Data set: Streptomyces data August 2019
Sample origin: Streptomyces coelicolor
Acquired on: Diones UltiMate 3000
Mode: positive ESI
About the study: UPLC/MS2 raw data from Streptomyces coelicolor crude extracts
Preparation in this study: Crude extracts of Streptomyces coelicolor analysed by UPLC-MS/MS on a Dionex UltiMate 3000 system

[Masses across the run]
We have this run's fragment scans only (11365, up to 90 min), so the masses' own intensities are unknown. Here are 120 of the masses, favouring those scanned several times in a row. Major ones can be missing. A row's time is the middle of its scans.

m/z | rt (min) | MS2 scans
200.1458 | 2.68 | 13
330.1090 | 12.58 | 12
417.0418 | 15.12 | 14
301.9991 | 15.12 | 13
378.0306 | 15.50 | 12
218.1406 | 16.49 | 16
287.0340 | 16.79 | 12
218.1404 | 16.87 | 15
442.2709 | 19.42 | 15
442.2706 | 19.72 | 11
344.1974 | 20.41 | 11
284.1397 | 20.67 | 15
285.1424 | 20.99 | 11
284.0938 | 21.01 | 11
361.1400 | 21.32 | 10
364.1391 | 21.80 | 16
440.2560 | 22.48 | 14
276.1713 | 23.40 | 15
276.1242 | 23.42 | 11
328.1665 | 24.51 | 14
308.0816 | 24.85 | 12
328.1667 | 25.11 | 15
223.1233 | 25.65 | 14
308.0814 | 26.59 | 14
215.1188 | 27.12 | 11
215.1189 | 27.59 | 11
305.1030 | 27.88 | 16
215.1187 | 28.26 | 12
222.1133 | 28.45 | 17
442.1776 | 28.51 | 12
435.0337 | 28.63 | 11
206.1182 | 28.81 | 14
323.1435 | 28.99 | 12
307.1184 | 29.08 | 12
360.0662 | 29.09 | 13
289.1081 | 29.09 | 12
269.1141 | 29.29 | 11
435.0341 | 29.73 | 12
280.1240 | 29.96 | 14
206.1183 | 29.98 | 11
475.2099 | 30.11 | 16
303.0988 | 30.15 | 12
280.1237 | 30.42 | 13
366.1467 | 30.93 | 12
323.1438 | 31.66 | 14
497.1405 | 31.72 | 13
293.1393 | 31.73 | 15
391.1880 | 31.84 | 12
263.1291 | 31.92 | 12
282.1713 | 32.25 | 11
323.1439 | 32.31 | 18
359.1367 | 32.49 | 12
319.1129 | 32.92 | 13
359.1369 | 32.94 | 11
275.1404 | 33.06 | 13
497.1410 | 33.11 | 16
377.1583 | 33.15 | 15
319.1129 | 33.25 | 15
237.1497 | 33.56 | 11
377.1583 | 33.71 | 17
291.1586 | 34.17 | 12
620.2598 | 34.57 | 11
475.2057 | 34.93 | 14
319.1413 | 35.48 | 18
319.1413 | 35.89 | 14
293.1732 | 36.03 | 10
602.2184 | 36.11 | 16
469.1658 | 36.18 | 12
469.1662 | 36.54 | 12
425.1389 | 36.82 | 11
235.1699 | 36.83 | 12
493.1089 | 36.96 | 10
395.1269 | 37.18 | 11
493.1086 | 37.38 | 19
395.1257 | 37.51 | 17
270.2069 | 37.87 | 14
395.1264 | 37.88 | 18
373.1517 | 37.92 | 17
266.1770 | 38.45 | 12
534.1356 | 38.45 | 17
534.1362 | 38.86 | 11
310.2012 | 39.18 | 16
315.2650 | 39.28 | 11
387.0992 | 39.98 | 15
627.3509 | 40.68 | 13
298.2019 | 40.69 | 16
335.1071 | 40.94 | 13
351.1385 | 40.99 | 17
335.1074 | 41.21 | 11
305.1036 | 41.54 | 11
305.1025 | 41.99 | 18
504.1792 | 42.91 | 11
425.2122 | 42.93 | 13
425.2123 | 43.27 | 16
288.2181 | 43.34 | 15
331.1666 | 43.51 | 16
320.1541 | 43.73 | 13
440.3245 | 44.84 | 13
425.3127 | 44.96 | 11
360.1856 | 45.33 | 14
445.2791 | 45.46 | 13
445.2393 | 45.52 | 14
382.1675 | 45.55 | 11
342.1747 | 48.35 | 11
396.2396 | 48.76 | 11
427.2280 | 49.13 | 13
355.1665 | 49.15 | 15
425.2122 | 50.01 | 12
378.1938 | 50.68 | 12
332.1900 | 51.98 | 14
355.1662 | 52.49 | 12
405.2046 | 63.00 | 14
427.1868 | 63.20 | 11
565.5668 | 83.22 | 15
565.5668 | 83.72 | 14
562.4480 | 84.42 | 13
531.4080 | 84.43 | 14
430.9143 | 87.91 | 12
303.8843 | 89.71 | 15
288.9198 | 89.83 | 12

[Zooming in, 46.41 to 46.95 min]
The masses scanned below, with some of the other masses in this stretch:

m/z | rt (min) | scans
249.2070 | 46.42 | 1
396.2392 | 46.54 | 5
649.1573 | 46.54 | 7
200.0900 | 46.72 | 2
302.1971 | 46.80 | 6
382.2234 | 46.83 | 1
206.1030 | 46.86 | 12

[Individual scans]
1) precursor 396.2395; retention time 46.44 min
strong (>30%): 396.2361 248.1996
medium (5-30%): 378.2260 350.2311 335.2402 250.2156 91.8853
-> Tentative composition C21H34NO6+.
Assigned peaks: 248.1996 C16H26NO+; 250.2156 C16H28NO+; 350.2311 C20H32NO4+ (loss of CH2O2); 378.2260 C21H32NO5+ (loss of H2O); 396.2361 precursor

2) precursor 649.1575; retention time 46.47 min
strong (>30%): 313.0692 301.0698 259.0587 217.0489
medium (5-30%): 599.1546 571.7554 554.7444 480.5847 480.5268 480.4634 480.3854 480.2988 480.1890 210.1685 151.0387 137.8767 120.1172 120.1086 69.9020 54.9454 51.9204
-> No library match. Formula candidates: C33H29O14+, score 0.40.

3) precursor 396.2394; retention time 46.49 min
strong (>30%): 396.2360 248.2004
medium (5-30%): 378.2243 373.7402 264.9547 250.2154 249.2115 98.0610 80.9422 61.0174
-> Tentative composition C21H34NO6+.
Assigned peaks: 98.0610 C5H8NO+; 248.2004 C16H26NO+; 250.2154 C16H28NO+; 378.2243 C21H32NO5+ (loss of H2O); 396.2360 precursor

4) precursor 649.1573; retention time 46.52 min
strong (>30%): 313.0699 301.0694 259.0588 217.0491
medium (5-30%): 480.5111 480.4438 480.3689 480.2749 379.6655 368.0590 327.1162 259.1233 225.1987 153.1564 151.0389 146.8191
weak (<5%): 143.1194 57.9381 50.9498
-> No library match. Formula candidates: C33H29O14+, score 0.32.

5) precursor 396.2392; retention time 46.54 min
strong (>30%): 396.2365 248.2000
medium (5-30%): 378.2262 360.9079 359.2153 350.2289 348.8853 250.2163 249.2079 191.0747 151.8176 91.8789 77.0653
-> Tentative composition C21H34NO6+.
Assigned peaks: 248.2000 C16H26NO+; 250.2163 C16H28NO+; 350.2289 C20H32NO4+ (loss of CH2O2); 378.2262 C21H32NO5+ (loss of H2O); 396.2365 precursor

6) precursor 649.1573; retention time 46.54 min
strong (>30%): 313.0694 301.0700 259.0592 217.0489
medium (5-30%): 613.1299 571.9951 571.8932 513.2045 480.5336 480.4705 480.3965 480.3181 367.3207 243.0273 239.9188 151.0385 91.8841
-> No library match. Formula candidates: C33H29O14+, score 0.35.

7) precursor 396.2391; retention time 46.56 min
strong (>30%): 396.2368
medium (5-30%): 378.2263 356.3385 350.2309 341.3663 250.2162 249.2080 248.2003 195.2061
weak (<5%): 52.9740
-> Tentative composition C21H34NO6+.
Assigned peaks: 248.2003 C16H26NO+; 250.2162 C16H28NO+; 350.2309 C20H32NO4+ (loss of CH2O2); 378.2263 C21H32NO5+ (loss of H2O); 396.2368 precursor

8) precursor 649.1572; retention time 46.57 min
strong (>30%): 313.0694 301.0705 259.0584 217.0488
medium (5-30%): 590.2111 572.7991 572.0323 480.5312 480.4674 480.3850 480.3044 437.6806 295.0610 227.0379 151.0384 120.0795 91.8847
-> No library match. Formula candidates: C33H29O14+, score 0.34.

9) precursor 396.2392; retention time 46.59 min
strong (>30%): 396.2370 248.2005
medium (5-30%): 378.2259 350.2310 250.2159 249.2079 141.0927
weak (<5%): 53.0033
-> Tentative composition C21H34NO6+.
Assigned peaks: 53.0033 C3HO+; 248.2005 C16H26NO+; 250.2159 C16H28NO+; 350.2310 C20H32NO4+ (loss of CH2O2); 378.2259 C21H32NO5+ (loss of H2O); 396.2370 precursor

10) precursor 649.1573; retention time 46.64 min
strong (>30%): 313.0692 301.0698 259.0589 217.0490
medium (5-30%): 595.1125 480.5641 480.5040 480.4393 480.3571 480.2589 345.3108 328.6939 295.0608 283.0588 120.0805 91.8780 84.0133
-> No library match. Formula candidates: C33H29O14+, score 0.36.

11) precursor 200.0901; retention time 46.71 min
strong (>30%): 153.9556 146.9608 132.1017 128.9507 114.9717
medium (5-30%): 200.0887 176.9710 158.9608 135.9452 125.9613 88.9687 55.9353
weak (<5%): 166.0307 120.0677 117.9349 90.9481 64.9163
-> Reads as inorganic or metal-containing ion.

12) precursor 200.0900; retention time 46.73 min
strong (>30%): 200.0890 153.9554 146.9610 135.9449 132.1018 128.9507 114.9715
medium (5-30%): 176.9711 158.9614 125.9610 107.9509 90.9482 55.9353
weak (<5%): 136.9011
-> Reads as inorganic or metal-containing ion.

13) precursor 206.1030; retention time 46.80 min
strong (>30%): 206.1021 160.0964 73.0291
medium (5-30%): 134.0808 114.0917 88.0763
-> Likely formula C8H15NO5 ([M+H]+, ion C8H16NO5+). Likely class: Carboxylic acids and derivatives.
Chance of each structure for C8H15NO5 [M+H]+: O=COCCN(CCO)CCOC=O (in silico) (12%); not listed (88%)
Assigned peaks: 73.0291 C3H5O2+; 88.0763 C4H10NO+; 114.0917 C6H12NO+ (loss of C2H4O4); 134.0808 C5H12NO3+ (loss of C3H4O2); 160.0964 C7H14NO3+ (loss of CH2O2); 206.1021 precursor

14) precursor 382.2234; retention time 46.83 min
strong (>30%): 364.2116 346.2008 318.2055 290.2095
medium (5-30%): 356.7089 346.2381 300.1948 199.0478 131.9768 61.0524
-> Composition C20H32NO6+; not identified further.
Chance of each structure for C20H31NO6 [M+H]+: O=C(O)CCCCCCCCCCNC(Cc1ccc(O)c(O)c1)C(=O)O (in silico) (16%); not listed (84%)
Assigned peaks: 290.2095 C18H28NO2+ (loss of C2H4O4); 300.1948 C19H26NO2+; 318.2055 C19H28NO3+ (loss of CH2O2 + H2O); 346.2008 C20H28NO4+ (loss of 2 H2O); 364.2116 C20H30NO5+ (loss of H2O)

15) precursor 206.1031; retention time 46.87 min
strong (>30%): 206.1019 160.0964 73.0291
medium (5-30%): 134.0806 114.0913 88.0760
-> Likely formula C8H15NO5 ([M+H]+, ion C8H16NO5+). Likely class: Carboxylic acids and derivatives.
Chance of each structure for C8H15NO5 [M+H]+: O=COCCN(CCO)CCOC=O (in silico) (12%); not listed (88%)
Assigned peaks: 73.0291 C3H5O2+; 88.0760 C4H10NO+; 114.0913 C6H12NO+ (loss of C2H4O4); 134.0806 C5H12NO3+ (loss of C3H4O2); 160.0964 C7H14NO3+ (loss of CH2O2); 206.1019 precursor

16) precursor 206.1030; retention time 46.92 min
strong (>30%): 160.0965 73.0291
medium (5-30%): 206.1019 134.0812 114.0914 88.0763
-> Likely formula C8H15NO5 ([M+H]+, ion C8H16NO5+). Likely class: Carboxylic acids and derivatives.
Chance of each structure for C8H15NO5 [M+H]+: O=COCCN(CCO)CCOC=O (in silico) (12%); not listed (88%)
Assigned peaks: 73.0291 C3H5O2+; 88.0763 C4H10NO+; 114.0914 C6H12NO+ (loss of C2H4O4); 134.0812 C5H12NO3+ (loss of C3H4O2); 160.0965 C7H14NO3+ (loss of CH2O2); 206.1019 precursor

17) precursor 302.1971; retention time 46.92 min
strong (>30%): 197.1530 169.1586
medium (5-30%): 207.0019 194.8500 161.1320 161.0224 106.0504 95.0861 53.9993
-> Composition C15H28NO5+; not identified further. Likely class: Carboxylic acids and derivatives.
Assigned peaks: 95.0861 C7H11+; 106.0504 C3H8NO3+; 161.1320 C12H17+; 169.1586 C11H21O+; 197.1530 C12H21O2+

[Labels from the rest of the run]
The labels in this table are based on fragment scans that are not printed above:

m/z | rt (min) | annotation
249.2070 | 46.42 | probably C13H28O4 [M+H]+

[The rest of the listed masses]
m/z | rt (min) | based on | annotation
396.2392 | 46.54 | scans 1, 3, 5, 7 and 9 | tentatively C21H34NO6+
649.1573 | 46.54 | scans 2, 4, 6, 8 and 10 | unknown
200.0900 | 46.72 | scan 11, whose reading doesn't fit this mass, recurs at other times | unknown (perhaps background, or a peak's tail)
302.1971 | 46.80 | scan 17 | C15H28NO5+
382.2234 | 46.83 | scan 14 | C20H32NO6+
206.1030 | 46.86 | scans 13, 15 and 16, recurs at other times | probably C8H15NO5 [M+H]+ (perhaps background, or a peak's tail)